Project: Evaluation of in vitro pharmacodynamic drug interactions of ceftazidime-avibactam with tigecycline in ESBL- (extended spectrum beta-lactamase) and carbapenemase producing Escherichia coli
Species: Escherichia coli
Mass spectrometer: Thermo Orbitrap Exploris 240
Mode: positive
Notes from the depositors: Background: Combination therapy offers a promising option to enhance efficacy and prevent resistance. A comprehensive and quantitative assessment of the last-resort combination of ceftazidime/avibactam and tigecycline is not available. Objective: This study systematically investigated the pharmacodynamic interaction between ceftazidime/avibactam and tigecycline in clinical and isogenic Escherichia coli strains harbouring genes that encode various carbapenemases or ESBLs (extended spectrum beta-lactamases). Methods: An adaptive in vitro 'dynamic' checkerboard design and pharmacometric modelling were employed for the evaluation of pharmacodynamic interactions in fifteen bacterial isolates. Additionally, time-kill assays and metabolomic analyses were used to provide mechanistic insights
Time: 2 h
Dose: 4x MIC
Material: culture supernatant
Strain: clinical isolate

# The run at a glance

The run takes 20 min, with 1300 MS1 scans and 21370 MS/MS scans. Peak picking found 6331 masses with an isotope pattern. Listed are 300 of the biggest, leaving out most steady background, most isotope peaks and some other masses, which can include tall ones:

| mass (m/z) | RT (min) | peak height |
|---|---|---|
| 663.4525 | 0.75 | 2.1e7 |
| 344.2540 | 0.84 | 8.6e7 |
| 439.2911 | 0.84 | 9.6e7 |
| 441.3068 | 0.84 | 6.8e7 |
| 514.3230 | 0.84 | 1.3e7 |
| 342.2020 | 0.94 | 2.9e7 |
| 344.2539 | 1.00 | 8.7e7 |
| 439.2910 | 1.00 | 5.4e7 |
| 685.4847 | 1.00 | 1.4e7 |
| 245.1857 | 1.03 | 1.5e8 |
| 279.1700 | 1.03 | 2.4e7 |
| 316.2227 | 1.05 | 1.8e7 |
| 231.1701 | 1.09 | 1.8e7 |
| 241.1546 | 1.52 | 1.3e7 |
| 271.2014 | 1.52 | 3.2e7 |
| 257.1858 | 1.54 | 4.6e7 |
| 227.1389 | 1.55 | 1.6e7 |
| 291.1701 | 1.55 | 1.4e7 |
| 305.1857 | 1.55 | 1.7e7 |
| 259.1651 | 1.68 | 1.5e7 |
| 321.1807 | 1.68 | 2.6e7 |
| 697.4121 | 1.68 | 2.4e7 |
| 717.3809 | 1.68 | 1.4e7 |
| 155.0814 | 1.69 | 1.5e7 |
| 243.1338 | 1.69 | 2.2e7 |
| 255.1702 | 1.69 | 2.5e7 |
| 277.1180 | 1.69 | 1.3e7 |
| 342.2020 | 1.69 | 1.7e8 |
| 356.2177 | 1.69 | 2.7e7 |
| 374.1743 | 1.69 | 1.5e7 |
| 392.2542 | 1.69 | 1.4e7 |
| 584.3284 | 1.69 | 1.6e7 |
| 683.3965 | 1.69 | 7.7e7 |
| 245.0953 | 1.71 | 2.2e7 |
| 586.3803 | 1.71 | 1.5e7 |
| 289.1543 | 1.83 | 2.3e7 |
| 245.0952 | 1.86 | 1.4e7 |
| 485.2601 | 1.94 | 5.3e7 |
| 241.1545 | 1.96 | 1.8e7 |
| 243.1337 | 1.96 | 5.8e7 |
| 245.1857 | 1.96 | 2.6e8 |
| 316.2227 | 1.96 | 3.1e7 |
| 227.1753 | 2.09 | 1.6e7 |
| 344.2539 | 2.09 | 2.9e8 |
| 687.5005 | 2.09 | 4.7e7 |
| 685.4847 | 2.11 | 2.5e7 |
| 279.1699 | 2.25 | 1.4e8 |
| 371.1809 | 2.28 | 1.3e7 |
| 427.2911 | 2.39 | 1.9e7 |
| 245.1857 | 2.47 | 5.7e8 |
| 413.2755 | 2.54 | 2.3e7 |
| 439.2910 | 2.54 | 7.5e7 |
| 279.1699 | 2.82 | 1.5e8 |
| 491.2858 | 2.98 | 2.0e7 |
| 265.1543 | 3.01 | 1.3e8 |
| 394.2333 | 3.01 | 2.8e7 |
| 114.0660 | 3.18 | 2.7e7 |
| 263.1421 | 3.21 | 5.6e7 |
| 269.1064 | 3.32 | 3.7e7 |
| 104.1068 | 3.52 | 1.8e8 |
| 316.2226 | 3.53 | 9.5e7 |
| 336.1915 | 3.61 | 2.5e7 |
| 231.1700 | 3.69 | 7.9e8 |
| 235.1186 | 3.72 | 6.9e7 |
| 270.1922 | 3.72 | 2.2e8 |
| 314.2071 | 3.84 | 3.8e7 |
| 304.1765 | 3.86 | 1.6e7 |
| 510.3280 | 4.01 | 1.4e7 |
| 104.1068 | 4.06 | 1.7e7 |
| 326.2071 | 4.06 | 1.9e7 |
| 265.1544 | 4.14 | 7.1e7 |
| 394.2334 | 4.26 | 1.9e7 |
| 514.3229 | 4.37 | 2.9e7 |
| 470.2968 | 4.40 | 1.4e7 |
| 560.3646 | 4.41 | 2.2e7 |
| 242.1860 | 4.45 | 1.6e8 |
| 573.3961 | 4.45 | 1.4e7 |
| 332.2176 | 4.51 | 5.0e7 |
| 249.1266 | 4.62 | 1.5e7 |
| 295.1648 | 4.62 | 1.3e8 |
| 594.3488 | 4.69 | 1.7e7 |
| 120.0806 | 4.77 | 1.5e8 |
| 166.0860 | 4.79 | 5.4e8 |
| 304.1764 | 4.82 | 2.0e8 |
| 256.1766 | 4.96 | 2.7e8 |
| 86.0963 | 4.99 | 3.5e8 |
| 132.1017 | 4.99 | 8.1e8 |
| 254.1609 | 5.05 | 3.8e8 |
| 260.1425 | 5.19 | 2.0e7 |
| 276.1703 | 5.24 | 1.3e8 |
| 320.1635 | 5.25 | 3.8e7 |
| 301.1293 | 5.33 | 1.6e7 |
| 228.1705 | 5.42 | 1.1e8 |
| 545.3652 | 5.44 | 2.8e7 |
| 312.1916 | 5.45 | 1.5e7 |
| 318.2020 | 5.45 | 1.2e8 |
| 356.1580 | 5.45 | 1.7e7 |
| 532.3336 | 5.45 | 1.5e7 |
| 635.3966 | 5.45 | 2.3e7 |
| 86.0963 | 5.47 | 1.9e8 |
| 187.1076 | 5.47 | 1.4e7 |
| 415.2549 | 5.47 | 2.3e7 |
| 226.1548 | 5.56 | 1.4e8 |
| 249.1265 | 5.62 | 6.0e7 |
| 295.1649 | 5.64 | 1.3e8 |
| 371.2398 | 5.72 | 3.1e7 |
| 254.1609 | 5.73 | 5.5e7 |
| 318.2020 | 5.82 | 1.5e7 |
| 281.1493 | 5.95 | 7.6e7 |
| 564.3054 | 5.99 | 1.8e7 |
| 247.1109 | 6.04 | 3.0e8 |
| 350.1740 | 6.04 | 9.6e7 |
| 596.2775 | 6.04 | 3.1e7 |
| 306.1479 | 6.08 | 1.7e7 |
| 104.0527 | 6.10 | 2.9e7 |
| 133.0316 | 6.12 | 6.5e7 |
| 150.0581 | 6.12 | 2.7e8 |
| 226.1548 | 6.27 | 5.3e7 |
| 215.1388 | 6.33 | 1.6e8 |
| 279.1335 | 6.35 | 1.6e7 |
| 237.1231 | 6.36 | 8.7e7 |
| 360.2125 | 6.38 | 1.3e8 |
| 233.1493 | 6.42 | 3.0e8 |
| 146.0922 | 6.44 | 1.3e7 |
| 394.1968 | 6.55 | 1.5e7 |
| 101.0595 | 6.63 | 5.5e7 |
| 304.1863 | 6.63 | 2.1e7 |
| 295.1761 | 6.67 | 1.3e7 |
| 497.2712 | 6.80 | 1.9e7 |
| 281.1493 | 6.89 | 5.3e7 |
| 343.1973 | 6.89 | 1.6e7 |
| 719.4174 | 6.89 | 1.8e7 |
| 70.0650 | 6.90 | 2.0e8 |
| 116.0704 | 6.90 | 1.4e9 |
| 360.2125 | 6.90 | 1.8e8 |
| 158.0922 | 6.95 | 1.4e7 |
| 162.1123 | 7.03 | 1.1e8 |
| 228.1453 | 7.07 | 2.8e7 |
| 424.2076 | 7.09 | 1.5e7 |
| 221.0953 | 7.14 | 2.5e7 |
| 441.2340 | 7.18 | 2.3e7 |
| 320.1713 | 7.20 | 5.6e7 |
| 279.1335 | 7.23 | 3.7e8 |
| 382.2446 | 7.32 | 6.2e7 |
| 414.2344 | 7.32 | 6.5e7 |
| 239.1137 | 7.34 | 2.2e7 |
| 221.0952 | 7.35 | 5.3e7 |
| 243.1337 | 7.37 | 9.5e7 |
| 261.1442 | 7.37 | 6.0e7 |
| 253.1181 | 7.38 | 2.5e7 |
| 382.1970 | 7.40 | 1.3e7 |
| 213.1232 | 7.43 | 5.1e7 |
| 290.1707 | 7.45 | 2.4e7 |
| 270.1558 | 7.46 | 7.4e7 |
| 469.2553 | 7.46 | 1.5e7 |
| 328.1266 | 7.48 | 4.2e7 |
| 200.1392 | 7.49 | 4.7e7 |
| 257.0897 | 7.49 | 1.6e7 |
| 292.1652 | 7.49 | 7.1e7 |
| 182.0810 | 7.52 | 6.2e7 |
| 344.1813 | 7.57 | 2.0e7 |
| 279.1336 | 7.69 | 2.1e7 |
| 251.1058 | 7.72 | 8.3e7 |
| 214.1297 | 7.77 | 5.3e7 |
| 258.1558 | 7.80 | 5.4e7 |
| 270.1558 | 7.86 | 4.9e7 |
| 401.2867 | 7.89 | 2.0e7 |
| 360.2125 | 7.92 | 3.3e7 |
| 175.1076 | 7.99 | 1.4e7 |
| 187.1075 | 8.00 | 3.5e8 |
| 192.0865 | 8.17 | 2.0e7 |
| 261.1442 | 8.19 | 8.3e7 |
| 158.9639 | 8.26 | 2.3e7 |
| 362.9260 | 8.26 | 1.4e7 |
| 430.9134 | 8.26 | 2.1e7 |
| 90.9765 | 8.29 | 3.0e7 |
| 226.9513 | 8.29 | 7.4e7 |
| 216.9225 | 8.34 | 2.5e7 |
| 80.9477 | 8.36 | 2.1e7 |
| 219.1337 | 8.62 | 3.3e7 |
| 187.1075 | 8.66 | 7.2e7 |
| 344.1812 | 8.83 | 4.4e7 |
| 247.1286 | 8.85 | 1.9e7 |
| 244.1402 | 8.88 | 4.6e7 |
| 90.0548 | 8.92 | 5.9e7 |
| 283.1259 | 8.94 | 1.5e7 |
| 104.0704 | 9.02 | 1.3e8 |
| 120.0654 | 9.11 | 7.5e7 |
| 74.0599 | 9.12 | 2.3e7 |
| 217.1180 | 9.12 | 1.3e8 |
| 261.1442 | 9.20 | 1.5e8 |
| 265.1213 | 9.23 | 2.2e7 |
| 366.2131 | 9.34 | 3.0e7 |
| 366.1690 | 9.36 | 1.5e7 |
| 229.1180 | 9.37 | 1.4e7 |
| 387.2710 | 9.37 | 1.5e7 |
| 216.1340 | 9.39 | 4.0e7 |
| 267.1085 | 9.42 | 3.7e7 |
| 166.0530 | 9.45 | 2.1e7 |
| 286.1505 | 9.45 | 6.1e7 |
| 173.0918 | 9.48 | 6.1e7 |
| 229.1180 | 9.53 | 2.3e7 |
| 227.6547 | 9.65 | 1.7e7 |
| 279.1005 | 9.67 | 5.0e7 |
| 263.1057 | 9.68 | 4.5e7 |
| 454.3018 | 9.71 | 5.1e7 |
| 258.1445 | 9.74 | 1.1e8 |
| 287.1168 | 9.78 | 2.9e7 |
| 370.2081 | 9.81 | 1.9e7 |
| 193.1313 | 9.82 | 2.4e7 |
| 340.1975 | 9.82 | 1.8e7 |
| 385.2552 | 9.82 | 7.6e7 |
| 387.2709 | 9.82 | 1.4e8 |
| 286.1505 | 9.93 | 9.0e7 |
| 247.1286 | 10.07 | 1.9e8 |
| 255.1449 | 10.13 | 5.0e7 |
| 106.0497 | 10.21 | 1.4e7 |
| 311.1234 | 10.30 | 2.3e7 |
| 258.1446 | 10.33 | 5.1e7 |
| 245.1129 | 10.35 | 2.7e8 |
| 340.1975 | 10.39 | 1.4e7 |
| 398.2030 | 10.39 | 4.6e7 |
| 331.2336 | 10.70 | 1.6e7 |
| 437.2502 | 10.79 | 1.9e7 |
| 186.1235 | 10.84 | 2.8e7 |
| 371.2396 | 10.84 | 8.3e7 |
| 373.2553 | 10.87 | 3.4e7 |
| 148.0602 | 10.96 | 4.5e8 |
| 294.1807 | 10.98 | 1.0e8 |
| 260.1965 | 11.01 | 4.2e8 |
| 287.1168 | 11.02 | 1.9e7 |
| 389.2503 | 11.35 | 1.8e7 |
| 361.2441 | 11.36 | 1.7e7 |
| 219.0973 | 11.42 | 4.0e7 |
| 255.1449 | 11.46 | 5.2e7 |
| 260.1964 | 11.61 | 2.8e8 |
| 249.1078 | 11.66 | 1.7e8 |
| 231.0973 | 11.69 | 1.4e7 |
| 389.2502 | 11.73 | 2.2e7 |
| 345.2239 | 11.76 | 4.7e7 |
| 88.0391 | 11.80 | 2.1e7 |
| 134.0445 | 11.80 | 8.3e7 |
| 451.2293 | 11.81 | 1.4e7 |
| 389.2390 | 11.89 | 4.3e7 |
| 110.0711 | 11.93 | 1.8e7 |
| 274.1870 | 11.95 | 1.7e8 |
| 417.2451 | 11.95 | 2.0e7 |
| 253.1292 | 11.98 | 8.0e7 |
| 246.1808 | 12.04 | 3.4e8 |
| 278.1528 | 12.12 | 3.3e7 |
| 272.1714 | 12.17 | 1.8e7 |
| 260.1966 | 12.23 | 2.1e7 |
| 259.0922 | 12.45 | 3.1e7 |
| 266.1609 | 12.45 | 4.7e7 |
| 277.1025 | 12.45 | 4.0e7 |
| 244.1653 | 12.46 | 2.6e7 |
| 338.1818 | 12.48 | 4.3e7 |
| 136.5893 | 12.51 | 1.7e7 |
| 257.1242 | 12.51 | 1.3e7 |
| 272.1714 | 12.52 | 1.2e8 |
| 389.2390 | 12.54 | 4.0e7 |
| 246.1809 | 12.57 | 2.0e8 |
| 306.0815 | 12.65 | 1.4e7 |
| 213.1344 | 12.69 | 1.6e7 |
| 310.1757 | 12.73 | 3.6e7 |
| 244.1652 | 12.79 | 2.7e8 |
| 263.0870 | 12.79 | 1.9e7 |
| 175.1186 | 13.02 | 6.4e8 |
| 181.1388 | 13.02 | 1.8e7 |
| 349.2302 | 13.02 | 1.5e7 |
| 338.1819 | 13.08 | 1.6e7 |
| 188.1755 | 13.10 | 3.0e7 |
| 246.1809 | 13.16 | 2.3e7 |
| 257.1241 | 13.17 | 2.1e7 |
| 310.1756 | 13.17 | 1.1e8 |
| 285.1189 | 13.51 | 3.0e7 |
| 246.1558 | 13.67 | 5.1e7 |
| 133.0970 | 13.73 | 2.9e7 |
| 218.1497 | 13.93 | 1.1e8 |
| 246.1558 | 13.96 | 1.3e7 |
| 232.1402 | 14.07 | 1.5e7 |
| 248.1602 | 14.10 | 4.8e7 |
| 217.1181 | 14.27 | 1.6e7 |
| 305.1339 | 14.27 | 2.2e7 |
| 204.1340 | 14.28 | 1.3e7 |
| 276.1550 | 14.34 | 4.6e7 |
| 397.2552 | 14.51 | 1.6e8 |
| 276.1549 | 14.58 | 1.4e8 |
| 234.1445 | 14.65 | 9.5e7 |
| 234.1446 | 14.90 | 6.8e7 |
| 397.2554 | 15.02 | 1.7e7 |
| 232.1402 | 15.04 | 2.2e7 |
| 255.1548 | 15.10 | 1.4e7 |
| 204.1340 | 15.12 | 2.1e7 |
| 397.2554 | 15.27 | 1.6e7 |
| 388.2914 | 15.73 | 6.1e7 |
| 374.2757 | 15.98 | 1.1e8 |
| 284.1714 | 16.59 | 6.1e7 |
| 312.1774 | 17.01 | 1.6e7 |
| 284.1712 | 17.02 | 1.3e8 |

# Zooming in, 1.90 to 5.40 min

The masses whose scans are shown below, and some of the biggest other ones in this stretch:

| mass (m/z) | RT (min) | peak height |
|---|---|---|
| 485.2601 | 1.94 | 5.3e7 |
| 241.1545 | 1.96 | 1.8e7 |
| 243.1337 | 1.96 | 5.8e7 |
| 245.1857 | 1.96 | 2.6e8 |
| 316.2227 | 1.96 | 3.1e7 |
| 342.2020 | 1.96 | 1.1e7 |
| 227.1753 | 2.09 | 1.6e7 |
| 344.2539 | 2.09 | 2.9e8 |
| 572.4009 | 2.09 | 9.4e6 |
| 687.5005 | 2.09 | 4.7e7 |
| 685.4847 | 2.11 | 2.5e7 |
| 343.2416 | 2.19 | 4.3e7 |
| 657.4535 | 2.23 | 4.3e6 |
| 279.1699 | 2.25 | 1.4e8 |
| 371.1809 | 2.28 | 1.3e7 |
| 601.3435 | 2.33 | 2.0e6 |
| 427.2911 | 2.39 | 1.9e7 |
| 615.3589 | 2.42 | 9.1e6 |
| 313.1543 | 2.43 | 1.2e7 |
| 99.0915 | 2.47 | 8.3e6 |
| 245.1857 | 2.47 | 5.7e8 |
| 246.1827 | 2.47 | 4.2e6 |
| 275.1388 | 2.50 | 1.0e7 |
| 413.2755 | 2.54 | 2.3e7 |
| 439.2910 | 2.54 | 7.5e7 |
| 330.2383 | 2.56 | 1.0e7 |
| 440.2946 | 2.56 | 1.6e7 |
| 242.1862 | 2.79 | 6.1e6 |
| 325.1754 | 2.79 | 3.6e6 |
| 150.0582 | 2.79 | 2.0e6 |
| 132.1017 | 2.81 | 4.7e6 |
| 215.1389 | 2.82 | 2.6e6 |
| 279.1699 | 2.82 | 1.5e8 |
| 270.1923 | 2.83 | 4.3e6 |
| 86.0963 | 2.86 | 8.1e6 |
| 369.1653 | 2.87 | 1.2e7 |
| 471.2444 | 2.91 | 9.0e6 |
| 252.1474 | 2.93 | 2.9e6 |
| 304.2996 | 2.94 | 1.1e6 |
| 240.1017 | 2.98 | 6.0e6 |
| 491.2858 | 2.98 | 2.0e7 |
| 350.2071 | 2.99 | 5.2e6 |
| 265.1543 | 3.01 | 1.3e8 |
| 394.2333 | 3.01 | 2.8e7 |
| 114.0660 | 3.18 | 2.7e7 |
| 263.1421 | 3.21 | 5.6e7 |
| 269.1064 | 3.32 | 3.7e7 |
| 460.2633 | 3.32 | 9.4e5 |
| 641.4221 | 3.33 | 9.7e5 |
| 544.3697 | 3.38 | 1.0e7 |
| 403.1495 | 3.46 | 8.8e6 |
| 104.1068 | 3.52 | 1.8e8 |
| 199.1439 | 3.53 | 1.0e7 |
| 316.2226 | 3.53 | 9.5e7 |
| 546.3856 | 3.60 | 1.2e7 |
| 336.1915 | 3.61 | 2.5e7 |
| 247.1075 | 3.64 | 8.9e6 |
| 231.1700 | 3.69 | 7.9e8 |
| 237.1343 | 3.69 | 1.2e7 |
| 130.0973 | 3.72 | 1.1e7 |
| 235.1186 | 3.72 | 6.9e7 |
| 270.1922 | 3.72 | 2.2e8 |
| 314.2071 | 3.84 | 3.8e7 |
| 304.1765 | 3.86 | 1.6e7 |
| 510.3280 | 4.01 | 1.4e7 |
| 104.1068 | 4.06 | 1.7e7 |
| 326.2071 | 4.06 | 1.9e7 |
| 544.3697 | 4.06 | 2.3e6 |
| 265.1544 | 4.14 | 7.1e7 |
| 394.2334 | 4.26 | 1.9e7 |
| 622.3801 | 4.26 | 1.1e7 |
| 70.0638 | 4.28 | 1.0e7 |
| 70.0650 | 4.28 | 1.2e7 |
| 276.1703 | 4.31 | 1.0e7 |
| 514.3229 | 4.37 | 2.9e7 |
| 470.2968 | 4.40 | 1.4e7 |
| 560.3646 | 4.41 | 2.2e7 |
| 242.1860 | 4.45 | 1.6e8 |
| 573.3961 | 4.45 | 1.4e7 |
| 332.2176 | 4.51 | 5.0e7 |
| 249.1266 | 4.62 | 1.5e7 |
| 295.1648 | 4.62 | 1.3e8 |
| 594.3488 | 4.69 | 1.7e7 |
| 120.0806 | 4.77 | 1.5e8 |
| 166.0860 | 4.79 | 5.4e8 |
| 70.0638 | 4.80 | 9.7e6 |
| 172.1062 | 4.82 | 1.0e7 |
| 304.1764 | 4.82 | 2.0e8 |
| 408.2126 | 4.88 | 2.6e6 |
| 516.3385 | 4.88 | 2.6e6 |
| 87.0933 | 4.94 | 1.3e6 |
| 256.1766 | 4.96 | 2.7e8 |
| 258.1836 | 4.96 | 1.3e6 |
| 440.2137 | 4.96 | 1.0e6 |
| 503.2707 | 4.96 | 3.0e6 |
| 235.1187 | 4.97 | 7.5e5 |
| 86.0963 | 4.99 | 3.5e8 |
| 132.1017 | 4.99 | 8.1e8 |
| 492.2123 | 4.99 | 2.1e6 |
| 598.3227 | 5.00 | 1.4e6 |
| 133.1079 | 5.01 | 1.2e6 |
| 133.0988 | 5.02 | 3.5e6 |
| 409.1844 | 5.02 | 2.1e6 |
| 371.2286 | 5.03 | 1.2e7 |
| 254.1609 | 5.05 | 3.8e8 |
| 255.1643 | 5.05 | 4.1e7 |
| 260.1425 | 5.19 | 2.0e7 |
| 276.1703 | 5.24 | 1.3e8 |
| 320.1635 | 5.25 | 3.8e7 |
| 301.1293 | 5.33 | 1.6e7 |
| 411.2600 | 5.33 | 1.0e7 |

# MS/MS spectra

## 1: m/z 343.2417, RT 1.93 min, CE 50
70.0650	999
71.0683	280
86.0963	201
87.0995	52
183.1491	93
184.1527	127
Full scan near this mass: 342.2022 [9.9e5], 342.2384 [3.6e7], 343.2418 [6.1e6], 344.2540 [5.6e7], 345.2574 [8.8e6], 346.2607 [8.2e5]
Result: [M+H]+ of C17H31N3O4; a weak lead is diprotin A, CCC(C)C(N)C(=O)N1CCCC1C(=O)NC(C(=O)O)C(C)CC or something close to it. What was isolated is the M+1 isotope of that ion. (p = 0.57)

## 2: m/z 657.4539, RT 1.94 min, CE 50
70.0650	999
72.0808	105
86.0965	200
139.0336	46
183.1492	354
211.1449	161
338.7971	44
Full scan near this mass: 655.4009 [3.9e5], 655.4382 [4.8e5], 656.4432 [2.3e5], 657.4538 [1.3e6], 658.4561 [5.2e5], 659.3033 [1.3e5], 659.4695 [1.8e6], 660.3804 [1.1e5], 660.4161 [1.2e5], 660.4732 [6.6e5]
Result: By mass alone: 86.0965 C5H12N+, 72.0808 C4H10N+, 70.0650 C4H8N+. Possible markers: 86.0965 (leucine or isoleucine immonium), 70.0650 (proline immonium). No formula scored well. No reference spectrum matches.

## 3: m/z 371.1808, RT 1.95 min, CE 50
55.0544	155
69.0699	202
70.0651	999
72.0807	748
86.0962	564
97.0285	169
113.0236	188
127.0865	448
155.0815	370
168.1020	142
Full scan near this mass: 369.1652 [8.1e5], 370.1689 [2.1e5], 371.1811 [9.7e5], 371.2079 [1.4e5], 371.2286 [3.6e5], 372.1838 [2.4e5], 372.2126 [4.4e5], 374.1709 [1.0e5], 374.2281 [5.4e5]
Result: Ion formula probably C17H27N2O7+. (p = 0.57).
Peak assignments:
55.0544: C4H7+
69.0699: C5H9+
70.0651: C4H8N+
72.0807: C4H10N+
86.0962: C5H12N+
97.0285: C5H5O2+
113.0236: C5H5O3+
127.0865: C6H11N2O+
155.0815: C7H11N2O2+
168.1020: C9H14NO2+

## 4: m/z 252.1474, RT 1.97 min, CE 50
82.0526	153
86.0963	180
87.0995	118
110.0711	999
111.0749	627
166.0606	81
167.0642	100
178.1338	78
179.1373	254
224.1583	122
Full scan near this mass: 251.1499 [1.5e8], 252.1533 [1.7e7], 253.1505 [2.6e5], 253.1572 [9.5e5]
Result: By mass alone: 110.0711 C5H8N3+, 86.0963 C5H12N+. Possible markers: 110.0711 (histidine immonium), 86.0963 (leucine or isoleucine immonium). No formula scored well. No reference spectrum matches. The spectrum may be mixed.

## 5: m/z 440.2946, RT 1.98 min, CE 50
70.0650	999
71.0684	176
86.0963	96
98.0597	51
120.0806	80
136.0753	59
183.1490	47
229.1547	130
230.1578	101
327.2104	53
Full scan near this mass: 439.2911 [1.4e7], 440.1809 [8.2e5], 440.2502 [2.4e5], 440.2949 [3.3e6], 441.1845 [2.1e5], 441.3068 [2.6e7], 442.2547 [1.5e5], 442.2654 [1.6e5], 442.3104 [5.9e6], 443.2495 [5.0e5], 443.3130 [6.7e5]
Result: C22H39N4O5+; most likely C22H38N4O5 as [M+H]+. No structure assigned. What was isolated is the M+1 isotope of that ion. (p = 0.93)

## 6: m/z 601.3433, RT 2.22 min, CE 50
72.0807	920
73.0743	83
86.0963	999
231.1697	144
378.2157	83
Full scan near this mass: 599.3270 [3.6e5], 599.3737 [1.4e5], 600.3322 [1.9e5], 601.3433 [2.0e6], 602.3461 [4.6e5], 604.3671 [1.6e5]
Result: By mass alone: 86.0963 C5H12N+, 72.0807 C4H10N+. Possible markers: 86.0963 (leucine or isoleucine immonium). Candidate ion formulas, none certain: C28H49N4O10+ 0.32. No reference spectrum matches.

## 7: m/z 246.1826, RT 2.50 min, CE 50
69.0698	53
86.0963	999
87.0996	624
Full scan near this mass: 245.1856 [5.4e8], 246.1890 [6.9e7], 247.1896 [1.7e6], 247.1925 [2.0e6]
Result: By mass alone: 86.0963 C5H12N+, 69.0698 C5H9+. Possible markers: 86.0963 (leucine or isoleucine immonium). No formula scored well. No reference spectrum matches. The spectrum may be mixed.

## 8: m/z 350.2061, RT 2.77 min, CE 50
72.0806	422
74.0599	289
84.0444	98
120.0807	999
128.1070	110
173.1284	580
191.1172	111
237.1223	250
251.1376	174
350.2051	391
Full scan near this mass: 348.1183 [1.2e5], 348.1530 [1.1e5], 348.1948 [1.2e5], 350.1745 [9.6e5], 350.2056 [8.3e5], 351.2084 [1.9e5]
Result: Ion formula probably C16H29N3NaO4+. (p = 0.68) The spectrum may be mixed.
Peak assignments:
72.0806: C4H10N+
74.0599: C3H8NO+
84.0444: C4H6NO+
120.0807: C8H10N+
128.1070: C7H14NO+
173.1284: C8H17N2O2+
191.1172: C11H15N2O+
237.1223: C12H17N2O3+
350.2051: C16H29N3NaO4+ precursor
Structure candidates for C16H29N3O4 [M+Na]+, most likely first:
Pro-Val-Ile, CCC(C)C(NC(=O)C(NC(=O)C1CCCN1)C(C)C)C(=O)O: 7%
Diprotin B, CC(C)CC(NC(=O)C1CCCN1C(=O)C(N)C(C)C)C(=O)O: 5%
none of these: 88%

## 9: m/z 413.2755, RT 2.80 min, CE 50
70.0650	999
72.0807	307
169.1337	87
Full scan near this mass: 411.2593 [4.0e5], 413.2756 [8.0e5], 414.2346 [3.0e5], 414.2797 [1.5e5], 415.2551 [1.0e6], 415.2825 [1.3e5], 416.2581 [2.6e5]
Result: C20H37N4O5+; most likely C20H36N4O5 as [M+H]+. No structure assigned. (p = 1.00). Likely class: Polypeptides.
Peak assignments:
70.0650: C4H8N+
72.0807: C4H10N+
169.1337: C9H17N2O+
Structure candidates for C20H36N4O5 [M+H]+, most likely first:
CC(C)C(NC(=O)C(NC(=O)C(NC(=O)C1CCCN1)C(C)C)C(C)C)C(=O)O (in silico): 20%
none of these: 80%

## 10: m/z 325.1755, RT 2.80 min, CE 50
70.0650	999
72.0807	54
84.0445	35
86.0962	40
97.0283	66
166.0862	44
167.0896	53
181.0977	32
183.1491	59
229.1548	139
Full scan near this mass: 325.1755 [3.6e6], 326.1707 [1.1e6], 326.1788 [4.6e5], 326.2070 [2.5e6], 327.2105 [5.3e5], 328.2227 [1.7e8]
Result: Ion formula probably C16H25N2O5+. (p = 0.51).
Peak assignments:
70.0650: C4H8N+
72.0807: C4H10N+
97.0283: C5H5O2+
166.0862: C9H12NO2+
183.1491: C10H19N2O+
229.1548: C11H21N2O3+ (C5H4O2 lost)

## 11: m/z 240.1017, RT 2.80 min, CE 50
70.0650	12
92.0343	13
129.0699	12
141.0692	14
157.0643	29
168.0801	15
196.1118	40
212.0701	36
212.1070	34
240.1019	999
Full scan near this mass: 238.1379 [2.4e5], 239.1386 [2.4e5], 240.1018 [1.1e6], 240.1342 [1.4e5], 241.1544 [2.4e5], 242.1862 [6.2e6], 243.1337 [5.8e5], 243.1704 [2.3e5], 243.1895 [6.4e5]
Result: Composition C15H14NO2+; not identified further. (p = 0.99).
Peak assignments:
70.0650: C4H8N+
129.0699: C10H9+
141.0692: C11H9+ (C4H5NO2 lost)
157.0643: C11H9O+ (C4H5NO lost)
168.0801: C12H10N+ (C3H4O2 lost)
196.1118: C14H14N+ (CO2 lost)
212.0701: C13H10NO2+ (C2H4 lost)
212.1070: C14H14NO+ (CO lost)
240.1019: C15H14NO2+ precursor

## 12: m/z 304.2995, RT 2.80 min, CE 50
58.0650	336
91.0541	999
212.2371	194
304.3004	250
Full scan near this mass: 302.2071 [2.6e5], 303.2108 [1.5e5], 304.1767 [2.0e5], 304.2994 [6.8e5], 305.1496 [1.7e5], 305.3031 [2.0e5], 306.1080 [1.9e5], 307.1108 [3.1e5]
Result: Benzododecinium, CCCCCCCCCCCC[N+](C)(C)Cc1ccccc1 or a close isomer (C21H38N, [M]+). (p = 0.97). Likely class: Benzene and substituted derivatives.
Peak assignments:
58.0650: C3H8N+
91.0541: C7H7+
212.2371: C14H30N+ (C7H8 lost)
304.3004: C21H38N+ precursor

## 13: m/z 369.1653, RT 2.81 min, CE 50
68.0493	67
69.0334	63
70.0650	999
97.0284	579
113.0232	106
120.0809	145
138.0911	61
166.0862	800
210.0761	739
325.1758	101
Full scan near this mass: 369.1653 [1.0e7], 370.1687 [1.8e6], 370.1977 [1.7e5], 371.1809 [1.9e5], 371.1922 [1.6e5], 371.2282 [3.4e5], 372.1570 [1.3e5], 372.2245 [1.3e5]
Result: C17H25N2O7+; most likely C17H24N2O7 as [M+H]+. No structure assigned. (p = 0.94).
Peak assignments:
68.0493: C4H6N+
69.0334: C4H5O+
70.0650: C4H8N+
97.0284: C5H5O2+
113.0232: C5H5O3+
120.0809: C8H10N+
138.0911: C8H12NO+
166.0862: C9H12NO2+
210.0761: C10H12NO4+
325.1758: C16H25N2O5+ (CO2 lost)

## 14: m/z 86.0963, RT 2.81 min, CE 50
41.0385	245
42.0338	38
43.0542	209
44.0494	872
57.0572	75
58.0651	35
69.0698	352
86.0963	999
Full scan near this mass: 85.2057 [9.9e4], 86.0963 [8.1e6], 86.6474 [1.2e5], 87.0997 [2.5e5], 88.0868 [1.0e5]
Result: Composition C5H12N+; not identified further. May be an in-source fragment. (p = 1.00).
Peak assignments:
41.0385: C3H5+ (C2H7N lost)
42.0338: C2H4N+ (C3H8 lost)
43.0542: C3H7+ (C2H5N lost)
44.0494: C2H6N+ (C3H6 lost)
58.0651: C3H8N+ (C2H4 lost)
69.0698: C5H9+ (NH3 lost)
86.0963: C5H12N+ precursor

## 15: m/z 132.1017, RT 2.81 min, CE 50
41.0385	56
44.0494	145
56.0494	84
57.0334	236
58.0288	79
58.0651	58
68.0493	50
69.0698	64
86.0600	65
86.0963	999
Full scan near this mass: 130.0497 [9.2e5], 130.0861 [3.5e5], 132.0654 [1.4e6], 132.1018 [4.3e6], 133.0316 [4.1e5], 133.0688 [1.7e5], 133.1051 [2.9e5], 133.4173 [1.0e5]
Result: Composition C6H14NO2+; not identified further. (p = 1.00).
Peak assignments:
41.0385: C3H5+ (C3H9NO2 lost)
44.0494: C2H6N+ (C4H8O2 lost)
56.0494: C3H6N+ (C3H8O2 lost)
57.0334: C3H5O+ (C3H9NO lost)
58.0288: C2H4NO+ (C4H10O lost)
58.0651: C3H8N+ (C3H6O2 lost)
68.0493: C4H6N+
69.0698: C5H9+ (CH5NO2 lost)
86.0600: C4H8NO+ (C2H6O lost)
86.0963: C5H12N+ (CH2O2 lost)

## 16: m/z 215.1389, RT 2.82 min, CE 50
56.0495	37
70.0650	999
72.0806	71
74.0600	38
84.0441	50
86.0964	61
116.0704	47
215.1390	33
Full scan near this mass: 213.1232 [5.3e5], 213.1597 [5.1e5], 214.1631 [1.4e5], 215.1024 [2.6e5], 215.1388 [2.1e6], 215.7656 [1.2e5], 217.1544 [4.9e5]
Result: Level 3: C10H18N2O3 | [M+H]+ | H-Pro-Val-OH or isomer | CC(C)C(NC(=O)C1CCCN1)C(=O)O.
Peak assignments:
70.0650: C4H8N+
72.0806: C4H10N+
74.0600: C3H8NO+
84.0441: C4H6NO+
86.0964: C5H12N+
116.0704: C5H10NO2+ (C5H9NO lost)
215.1390: C10H19N2O3+ precursor

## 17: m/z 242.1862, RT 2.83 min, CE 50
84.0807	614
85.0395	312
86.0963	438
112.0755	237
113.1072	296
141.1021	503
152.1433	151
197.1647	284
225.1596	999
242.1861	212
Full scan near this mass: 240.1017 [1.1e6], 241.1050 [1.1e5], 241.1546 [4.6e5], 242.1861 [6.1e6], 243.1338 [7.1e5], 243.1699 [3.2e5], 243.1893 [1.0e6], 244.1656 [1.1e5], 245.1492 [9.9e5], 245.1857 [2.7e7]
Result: C12H24N3O2+; most likely C12H23N3O2 as [M+H]+. No structure assigned. (p = 0.74).
Peak assignments:
84.0807: C5H10N+
85.0395: C3H5N2O+
86.0963: C5H12N+
112.0755: C6H10NO+
113.1072: C6H13N2+
141.1021: C7H13N2O+
152.1433: C10H18N+ (C2H6N2O2 lost)
197.1647: C11H21N2O+ (CH3NO lost)
225.1596: C12H21N2O2+ (NH3 lost)
242.1861: C12H24N3O2+ precursor
Structure candidates for C12H23N3O2 [M+H]+, most likely first:
3-(4-aminobutyl)-6-(2-methylpropyl)piperazine-2,5-dione, CC(C)CC1NC(=O)C(CCCCN)NC1=O: 34%
3-(4-aminobutyl)-6-[(2S)-butan-2-yl]piperazine-2,5-dione, CCC(C)C1NC(=O)C(CCCCN)NC1=O (in silico): 12%
none of these: 54%

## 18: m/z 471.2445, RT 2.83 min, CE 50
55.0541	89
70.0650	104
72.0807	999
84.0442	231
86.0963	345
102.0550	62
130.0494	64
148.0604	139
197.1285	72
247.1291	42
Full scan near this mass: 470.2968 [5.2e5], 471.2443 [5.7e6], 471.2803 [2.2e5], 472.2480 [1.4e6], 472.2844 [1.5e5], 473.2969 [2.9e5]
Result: Composition C21H35N4O8+; not identified further. (p = 0.90).
Peak assignments:
55.0541: C4H7+
70.0650: C4H8N+
72.0807: C4H10N+
84.0442: C4H6NO+
86.0963: C5H12N+
102.0550: C4H8NO2+
130.0494: C5H8NO3+
148.0604: C5H10NO4+
197.1285: C10H17N2O2+
247.1291: C10H19N2O5+

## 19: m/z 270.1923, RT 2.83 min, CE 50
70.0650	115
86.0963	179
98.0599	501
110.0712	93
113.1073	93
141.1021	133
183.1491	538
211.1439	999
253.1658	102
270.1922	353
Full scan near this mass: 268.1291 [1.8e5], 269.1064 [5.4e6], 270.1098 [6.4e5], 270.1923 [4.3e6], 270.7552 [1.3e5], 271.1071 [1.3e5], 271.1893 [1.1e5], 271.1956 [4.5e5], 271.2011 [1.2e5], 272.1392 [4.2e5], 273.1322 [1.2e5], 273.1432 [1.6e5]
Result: C12H24N5O2+; most likely C12H23N5O2 as [M+H]+. No structure assigned. (p = 0.98).
Peak assignments:
70.0650: C4H8N+
86.0963: C5H12N+
98.0599: C5H8NO+
110.0712: C5H8N3+
113.1073: C6H13N2+
141.1021: C7H13N2O+
183.1491: C10H19N2O+ (C2H5N3O lost)
211.1439: C11H19N2O2+ (CH5N3 lost)
253.1658: C12H21N4O2+ (NH3 lost)
270.1922: C12H24N5O2+ precursor
Structure candidates for C12H23N5O2 [M+H]+, most likely first:
cyclo(L-Leu-Arg), CC(C)CC1NC(=O)C(CCCNC(=N)N)NC1=O: 44%
CCC(C)C1NC(=O)C(CCCNC(=N)N)NC1=O (in silico): 7%
none of these: 49%

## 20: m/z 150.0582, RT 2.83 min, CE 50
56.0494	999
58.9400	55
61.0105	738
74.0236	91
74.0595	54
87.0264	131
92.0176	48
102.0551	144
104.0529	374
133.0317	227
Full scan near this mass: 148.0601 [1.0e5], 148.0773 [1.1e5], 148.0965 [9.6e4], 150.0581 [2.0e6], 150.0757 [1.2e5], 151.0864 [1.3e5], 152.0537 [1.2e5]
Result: Neutral formula C5H11NO2S ([M+H]+); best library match Methionine, SMILES OC(=O)C(N)CCSC.
Peak assignments:
56.0494: C3H6N+ (C2H6O2S lost)
61.0105: C2H5S+ (C3H7NO2 lost)
74.0236: C2H4NO2+ (C3H8S lost)
74.0595: C3H8NO+ (C2H4OS lost)
87.0264: C4H7S+ (CH5NO2 lost)
102.0551: C4H8NO2+ (CH4S lost)
104.0529: C4H10NS+ (CH2O2 lost)
133.0317: C5H9O2S+ (NH3 lost)

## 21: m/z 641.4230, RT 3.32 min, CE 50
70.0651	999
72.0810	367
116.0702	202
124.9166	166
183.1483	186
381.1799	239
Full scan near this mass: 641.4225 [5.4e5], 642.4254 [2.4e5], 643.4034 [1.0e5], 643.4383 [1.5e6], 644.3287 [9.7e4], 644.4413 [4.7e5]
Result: By mass alone: 116.0702 C5H10NO2+, 72.0810 C4H10N+, 70.0651 C4H8N+. Possible markers: 70.0651 (proline immonium). No formula scored well. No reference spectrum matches.

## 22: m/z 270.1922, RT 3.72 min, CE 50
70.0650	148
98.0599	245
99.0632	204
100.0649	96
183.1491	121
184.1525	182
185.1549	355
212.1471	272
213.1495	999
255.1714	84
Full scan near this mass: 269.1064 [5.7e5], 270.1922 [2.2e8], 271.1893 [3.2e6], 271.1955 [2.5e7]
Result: Composition C12H24N5O2+; not identified further. This scan alone may not settle the call. Much of the strong signal is not assigned to this ion.

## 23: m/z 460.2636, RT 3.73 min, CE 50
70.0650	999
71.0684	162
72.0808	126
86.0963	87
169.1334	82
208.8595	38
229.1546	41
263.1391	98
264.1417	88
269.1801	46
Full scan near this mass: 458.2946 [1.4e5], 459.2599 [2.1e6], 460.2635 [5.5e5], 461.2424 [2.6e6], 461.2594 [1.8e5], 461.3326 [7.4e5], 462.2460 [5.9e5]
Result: C24H35N4O5+; most likely C24H34N4O5 as [M+H]+. No structure assigned. What was isolated is the M+1 isotope of that ion. (p = 0.90)

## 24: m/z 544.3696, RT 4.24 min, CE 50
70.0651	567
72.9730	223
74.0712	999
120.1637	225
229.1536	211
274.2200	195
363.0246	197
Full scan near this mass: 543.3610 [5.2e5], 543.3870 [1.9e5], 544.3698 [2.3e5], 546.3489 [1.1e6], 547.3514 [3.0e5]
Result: By mass alone: 74.0712 C2H8N3+, 70.0651 C4H8N+. Possible markers: 70.0651 (proline immonium). No formula scored well. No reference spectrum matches.

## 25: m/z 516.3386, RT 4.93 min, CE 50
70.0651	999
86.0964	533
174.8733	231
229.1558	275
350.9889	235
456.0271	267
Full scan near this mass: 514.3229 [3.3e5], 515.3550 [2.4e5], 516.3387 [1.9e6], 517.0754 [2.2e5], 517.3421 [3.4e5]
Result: By mass alone: 86.0964 C5H12N+, 70.0651 C4H8N+. Possible markers: 86.0964 (leucine or isoleucine immonium), 70.0651 (proline immonium). No formula scored well. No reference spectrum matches.

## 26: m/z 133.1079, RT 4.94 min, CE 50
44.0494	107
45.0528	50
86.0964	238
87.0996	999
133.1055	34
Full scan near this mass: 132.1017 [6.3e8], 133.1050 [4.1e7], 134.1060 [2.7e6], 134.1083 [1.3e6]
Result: By mass alone: 86.0964 C5H12N+, 44.0494 C2H6N+. Possible markers: 86.0964 (leucine or isoleucine immonium). No formula scored well. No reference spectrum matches.

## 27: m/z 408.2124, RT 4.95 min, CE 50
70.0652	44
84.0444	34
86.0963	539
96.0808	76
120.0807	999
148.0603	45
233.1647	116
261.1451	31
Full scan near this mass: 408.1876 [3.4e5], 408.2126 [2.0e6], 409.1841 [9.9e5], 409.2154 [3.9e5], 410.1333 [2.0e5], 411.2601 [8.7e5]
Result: C20H30N3O6+; most likely C20H29N3O6 as [M+H]+. No structure assigned. (p = 0.97). Likely class: Polypeptides.
Peak assignments:
70.0652: C4H8N+
86.0963: C5H12N+
96.0808: C6H10N+
120.0807: C8H10N+
148.0603: C5H10NO4+
233.1647: C14H21N2O+
Structure candidates for C20H29N3O6 [M+H]+, most likely first:
Leu-Phe-Glu, CC(C)CC(N)C(=O)NC(Cc1ccccc1)C(=O)NC(CCC(=O)O)C(=O)O: 28%
Ile-Phe-Glu, CCC(C)C(N)C(=O)NC(Cc1ccccc1)C(=O)NC(CCC(=O)O)C(=O)O: 17%
none of these: 55%

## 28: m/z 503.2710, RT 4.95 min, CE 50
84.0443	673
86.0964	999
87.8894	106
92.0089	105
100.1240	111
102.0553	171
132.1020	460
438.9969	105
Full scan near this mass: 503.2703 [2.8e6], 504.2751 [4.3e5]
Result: Ion formula probably C22H39N4O9+. (p = 0.74).
Peak assignments:
84.0443: C4H6NO+
86.0964: C5H12N+
102.0553: C4H8NO2+
132.1020: C6H14NO2+

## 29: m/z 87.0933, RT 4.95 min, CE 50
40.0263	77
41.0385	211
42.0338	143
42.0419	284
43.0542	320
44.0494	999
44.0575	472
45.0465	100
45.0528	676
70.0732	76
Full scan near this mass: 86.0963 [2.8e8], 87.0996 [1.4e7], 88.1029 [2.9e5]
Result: The ion at 44.0494 would be the monomer if this is a proton-bound dimer. By mass alone: 44.0494 C2H6N+, 43.0542 C3H7+, 42.0338 C2H4N+, 41.0385 C3H5+. No formula scored well. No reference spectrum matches. The spectrum may be mixed.

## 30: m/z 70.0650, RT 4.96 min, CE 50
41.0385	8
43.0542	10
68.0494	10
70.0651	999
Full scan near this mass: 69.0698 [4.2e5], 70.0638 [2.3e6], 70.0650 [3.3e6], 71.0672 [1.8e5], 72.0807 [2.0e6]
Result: Composition C4H8N+; not identified further. (p = 0.99).
Peak assignments:
41.0385: C3H5+ (CH3N lost)
43.0542: C3H7+ (HCN lost)
70.0651: C4H8N+ precursor

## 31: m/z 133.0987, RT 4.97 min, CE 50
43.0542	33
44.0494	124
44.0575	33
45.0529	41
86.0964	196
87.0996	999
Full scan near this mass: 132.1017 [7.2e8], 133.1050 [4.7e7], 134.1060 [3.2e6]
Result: By mass alone: 86.0964 C5H12N+, 44.0494 C2H6N+. Possible markers: 86.0964 (leucine or isoleucine immonium). No formula scored well. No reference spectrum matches. The spectrum may be mixed.

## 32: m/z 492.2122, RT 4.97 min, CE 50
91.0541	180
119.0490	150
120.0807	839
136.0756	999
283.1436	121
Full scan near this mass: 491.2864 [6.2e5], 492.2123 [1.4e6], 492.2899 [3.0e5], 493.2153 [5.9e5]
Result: C27H30N3O6+; most likely C27H29N3O6 as [M+H]+. No structure assigned. (p = 1.00).
Peak assignments:
91.0541: C7H7+
119.0490: C8H7O+
120.0807: C8H10N+
136.0756: C8H10NO+
283.1436: C17H19N2O2+
Structure candidates for C27H29N3O6 [M+H]+, most likely first:
Tyr-Phe-Tyr, NC(Cc1ccc(O)cc1)C(=O)NC(Cc1ccccc1)C(=O)NC(Cc1ccc(O)cc1)C(=O)O: 26%
Phe-Tyr-Tyr, NC(Cc1ccccc1)C(=O)NC(Cc1ccc(O)cc1)C(=O)NC(Cc1ccc(O)cc1)C(=O)O: 19%
none of these: 55%

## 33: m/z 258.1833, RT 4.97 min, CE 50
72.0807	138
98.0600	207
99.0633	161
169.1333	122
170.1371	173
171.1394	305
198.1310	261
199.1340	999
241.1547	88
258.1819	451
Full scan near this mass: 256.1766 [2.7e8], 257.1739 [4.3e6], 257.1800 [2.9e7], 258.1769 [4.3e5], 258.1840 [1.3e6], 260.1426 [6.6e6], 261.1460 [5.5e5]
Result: Ion formula probably C11H22N5O2+. What was isolated is the M+2 isotope of that ion.

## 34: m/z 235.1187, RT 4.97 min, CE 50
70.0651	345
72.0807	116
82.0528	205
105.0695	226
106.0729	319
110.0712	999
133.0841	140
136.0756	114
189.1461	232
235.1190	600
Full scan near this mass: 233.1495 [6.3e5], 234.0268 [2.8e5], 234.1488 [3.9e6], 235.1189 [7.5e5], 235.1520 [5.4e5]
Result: Tentatively Cyclo(his-pro), O=C1C(Cc2cnc[nH]2)N=C(O)C2CCCN12 (C11H14N4O2, [M+H]+). (p = 0.69).
Peak assignments:
70.0651: C4H8N+
72.0807: C4H10N+
105.0695: C8H9+
110.0712: C5H8N3+
136.0756: C8H10NO+ (C3H5N3O lost)
235.1190: C11H15N4O2+ precursor
Structure candidates for C11H14N4O2 [M+H]+, most likely first:
Cyclo(his-pro), O=C1C(Cc2cnc[nH]2)N=C(O)C2CCCN12: 69%
CC1CC2NC(=O)C(Cc3cnc[nH]3)N2C1=O (in silico): 4%
none of these: 27%

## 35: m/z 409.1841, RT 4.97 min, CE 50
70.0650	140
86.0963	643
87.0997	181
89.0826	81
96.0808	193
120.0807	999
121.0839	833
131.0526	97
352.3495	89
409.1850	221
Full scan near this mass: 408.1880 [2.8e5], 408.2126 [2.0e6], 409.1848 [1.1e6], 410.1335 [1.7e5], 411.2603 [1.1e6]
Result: C17H30KN4O5+; most likely C17H30N4O5 as [M+K]+. No structure assigned. Another ion of the same compound would help confirm this. (p = 0.86).
Peak assignments:
70.0650: C4H8N+
86.0963: C5H12N+
96.0808: C6H10N+
120.0807: C8H10N+
409.1850: C17H30KN4O5+ precursor

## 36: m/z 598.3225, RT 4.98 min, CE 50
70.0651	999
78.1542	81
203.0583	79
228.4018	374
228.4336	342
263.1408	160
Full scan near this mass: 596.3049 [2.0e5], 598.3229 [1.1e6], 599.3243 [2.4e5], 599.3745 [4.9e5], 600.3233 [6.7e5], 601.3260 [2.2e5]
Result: Ion formula probably C29H45N5NaO7+. Another ion of the same compound would help confirm this. (p = 0.70).
Peak assignments:
70.0651: C4H8N+
203.0583: C12H8N2Na+
263.1408: C17H20NaO+

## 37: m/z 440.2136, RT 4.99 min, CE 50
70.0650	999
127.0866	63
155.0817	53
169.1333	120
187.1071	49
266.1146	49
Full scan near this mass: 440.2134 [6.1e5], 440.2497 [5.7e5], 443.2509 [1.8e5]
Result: C19H30N5O7+; most likely C19H29N5O7 as [M+H]+. No structure assigned. (p = 0.90). Likely class: Polypeptides. This scan alone may not settle the call.
Peak assignments:
70.0650: C4H8N+
127.0866: C6H11N2O+
155.0817: C7H11N2O2+
169.1333: C9H17N2O+
187.1071: C8H15N2O3+
Structure candidates for C19H29N5O7 [M+H]+, most likely first:
CC(C)C(NC(=O)C1CCCN1C(=O)CNC(=O)C1CCC(=O)N1)C(=O)NCC(=O)O (in silico): 20%
none of these: 80%

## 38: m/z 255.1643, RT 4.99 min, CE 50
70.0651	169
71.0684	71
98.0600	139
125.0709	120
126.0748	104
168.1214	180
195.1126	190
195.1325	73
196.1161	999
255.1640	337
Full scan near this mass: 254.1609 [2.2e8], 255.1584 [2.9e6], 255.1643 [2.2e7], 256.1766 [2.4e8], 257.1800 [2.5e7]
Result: Composition C11H20N5O2+; not identified further. What was isolated is the M+1 isotope of that ion.

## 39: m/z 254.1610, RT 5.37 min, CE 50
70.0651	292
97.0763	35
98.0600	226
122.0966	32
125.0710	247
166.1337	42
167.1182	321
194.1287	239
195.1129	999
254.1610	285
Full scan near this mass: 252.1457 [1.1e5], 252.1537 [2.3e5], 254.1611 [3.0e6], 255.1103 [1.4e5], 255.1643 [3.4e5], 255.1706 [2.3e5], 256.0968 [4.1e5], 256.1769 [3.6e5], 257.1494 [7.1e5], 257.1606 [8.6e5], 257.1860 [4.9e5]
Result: [M+H]+ of C11H19N5O2; a weak lead is Verpacamide A, NC(N)=NCCCC1NC(=O)C2CCCN2C1=O or something close to it. (p = 0.59).
Peak assignments:
70.0651: C4H8N+
98.0600: C5H8NO+
125.0710: C6H9N2O+
166.1337: C9H16N3+ (C2H4N2O2 lost)
167.1182: C9H15N2O+ (C2H5N3O lost)
194.1287: C10H16N3O+ (CH4N2O lost)
195.1129: C10H15N2O2+ (CH5N3 lost)
254.1610: C11H20N5O2+ precursor

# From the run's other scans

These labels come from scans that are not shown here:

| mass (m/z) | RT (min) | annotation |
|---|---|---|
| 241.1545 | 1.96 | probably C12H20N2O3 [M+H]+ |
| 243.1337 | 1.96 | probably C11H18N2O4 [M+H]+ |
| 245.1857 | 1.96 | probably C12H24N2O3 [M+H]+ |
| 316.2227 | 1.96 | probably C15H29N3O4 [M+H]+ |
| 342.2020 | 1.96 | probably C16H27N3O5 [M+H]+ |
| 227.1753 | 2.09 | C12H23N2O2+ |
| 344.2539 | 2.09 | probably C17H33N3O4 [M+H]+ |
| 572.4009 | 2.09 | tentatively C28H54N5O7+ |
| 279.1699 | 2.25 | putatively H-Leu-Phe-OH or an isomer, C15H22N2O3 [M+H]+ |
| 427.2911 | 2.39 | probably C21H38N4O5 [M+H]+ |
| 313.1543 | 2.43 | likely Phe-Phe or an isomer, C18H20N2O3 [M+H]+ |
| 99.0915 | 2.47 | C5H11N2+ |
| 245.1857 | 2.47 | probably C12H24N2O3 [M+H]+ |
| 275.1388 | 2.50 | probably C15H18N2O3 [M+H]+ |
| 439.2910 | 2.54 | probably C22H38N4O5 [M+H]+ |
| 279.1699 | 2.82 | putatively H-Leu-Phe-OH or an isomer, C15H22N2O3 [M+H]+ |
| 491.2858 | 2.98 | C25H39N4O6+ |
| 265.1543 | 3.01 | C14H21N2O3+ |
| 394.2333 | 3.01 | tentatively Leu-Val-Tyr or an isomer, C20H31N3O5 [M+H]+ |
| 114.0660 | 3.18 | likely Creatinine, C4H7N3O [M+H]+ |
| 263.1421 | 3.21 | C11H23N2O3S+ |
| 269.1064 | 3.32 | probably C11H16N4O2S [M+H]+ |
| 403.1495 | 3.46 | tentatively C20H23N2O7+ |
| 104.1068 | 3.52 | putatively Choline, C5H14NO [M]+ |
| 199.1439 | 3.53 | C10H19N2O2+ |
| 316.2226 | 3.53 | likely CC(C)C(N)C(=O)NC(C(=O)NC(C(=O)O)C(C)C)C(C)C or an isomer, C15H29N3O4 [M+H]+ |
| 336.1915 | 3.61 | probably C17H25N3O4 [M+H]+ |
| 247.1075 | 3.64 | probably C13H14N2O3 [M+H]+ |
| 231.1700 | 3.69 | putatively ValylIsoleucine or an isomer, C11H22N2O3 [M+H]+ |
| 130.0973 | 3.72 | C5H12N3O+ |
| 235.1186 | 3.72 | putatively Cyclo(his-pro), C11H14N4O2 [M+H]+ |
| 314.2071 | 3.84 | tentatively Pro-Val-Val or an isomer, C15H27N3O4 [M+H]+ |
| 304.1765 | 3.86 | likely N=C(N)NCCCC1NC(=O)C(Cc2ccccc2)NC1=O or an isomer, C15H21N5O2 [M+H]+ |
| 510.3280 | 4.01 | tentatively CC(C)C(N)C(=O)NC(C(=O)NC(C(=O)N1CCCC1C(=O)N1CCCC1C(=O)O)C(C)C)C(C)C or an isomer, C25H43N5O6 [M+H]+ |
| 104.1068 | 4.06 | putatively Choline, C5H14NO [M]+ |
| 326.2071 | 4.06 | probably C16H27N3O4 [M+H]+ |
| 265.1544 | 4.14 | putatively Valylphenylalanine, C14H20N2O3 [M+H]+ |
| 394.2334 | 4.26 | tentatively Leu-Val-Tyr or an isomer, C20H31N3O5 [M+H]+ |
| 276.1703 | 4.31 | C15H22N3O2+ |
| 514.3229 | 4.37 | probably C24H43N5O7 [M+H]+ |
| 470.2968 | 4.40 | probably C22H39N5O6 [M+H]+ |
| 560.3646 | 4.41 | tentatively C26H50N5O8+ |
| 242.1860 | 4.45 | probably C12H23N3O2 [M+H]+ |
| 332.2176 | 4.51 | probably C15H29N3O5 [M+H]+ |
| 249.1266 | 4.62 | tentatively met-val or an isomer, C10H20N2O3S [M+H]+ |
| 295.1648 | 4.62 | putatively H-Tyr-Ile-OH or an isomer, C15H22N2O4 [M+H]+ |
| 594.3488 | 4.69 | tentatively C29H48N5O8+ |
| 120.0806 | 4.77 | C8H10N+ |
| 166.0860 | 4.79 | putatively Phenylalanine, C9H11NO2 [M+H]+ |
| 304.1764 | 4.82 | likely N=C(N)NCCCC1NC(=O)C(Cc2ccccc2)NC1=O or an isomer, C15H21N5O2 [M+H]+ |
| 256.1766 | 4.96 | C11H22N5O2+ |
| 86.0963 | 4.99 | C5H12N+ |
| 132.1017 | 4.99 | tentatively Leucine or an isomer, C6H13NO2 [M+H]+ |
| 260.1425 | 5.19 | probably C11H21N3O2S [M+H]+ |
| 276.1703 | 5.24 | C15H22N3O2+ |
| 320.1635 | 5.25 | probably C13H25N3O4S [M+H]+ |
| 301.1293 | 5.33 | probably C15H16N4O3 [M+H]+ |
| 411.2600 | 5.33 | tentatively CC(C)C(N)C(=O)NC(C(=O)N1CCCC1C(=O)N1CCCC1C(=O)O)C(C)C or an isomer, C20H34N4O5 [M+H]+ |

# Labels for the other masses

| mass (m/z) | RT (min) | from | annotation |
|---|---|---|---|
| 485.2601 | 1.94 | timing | probably [2M+H]+ of the molecule that gives 243.1337 (C11H18N2O4) |
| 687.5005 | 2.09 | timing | probably [2M+H]+ of the molecule that gives 344.2539 (C17H33N3O4) |
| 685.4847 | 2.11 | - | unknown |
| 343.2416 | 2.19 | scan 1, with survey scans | probably an isotope peak of 342.2383 |
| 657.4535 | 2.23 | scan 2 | unknown |
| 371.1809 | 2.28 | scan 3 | tentatively C17H27N2O7+ |
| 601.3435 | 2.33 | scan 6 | unknown |
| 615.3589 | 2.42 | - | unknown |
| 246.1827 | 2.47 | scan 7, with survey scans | probably an isotope peak of 245.1857 |
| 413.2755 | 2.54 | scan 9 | probably C20H36N4O5 [M+H]+ |
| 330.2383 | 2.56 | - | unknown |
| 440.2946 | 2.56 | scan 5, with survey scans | probably an isotope peak of 439.2910 |
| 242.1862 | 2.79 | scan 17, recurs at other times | probably C12H23N3O2 [M+H]+ (perhaps background, or a peak's tail) |
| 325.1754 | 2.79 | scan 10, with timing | C16H25N2O5+, probably an in-source fragment of the molecule that gives 369.1653 (C17H24N2O7) |
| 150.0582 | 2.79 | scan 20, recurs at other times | putatively Methionine, C5H11NO2S [M+H]+ (perhaps background, or a peak's tail) |
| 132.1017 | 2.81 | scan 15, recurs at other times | C6H14NO2+ (perhaps background, or a peak's tail) |
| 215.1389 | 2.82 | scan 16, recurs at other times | tentatively H-Pro-Val-OH or an isomer, C10H18N2O3 [M+H]+ (perhaps background, or a peak's tail) |
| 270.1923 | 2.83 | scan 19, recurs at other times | probably C12H23N5O2 [M+H]+ (perhaps background, or a peak's tail) |
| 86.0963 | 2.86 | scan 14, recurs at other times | C5H12N+ (perhaps background, or a peak's tail) |
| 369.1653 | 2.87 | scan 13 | probably C17H24N2O7 [M+H]+ |
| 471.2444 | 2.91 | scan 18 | C21H35N4O8+ |
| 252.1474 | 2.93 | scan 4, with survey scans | probably an isotope peak of 251.1499 |
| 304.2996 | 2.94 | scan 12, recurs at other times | Benzododecinium or an isomer, C21H38N [M]+, usually a lab contaminant (perhaps background, or a peak's tail) |
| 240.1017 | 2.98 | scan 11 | C15H14NO2+ |
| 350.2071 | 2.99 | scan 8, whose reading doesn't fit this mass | unknown |
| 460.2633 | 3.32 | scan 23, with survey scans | probably an isotope peak of 459.2598 |
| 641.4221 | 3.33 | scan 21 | unknown |
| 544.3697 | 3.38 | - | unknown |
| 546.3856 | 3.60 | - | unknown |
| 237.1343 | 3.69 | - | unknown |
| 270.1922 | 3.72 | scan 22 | probably C12H24N5O2+ (the spectrum may be mixed) |
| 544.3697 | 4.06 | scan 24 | unknown |
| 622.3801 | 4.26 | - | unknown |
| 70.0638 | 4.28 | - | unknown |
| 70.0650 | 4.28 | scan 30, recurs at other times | C4H8N+ (perhaps background, or a peak's tail) |
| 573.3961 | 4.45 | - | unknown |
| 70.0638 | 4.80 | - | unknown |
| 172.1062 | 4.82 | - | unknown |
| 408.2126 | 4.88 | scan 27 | probably C20H29N3O6 [M+H]+ |
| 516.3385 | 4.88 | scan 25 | unknown |
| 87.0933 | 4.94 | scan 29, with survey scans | probably an isotope peak of 86.0963 |
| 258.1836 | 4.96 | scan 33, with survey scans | probably an isotope peak of 256.1766 |
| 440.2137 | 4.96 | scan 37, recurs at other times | probably C19H29N5O7 [M+H]+ (perhaps background, or a peak's tail) |
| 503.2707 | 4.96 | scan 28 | tentatively C22H39N4O9+ |
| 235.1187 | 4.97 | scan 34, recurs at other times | tentatively Cyclo(his-pro), C11H14N4O2 [M+H]+ (perhaps background, or a peak's tail) |
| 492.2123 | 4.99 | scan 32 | probably C27H29N3O6 [M+H]+ |
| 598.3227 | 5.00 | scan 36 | tentatively C29H45N5NaO7+ |
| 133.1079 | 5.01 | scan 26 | unknown |
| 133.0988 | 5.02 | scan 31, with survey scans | probably an isotope peak of 132.1017 |
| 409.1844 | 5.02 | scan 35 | probably C17H30N4O5 [M+K]+ |
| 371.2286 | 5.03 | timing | probably [M+H]+ of the molecule that gives 409.1844 (C17H30N4O5) |
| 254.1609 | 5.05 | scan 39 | tentatively Verpacamide A or an isomer, C11H19N5O2 [M+H]+ |
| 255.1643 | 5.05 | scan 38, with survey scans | probably an isotope peak of 254.1609 |

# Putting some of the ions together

- At 1.96 min, 2 masses probably come from one molecule, C11H18N2O4: 243.1337 [M+H]+ and 485.2601 [2M+H]+.
- At 2.09 min, 2 masses probably come from one molecule, C17H33N3O4: 344.2539 [M+H]+ and 687.5005 [2M+H]+.
- At 2.87 min, 2 masses probably come from one molecule, C17H24N2O7: 369.1653 [M+H]+ and 325.1754 fragment.
- At 5.02 min, 2 masses probably come from one molecule, C17H30N4O5: 409.1844 [M+K]+ and 371.2286 [M+H]+.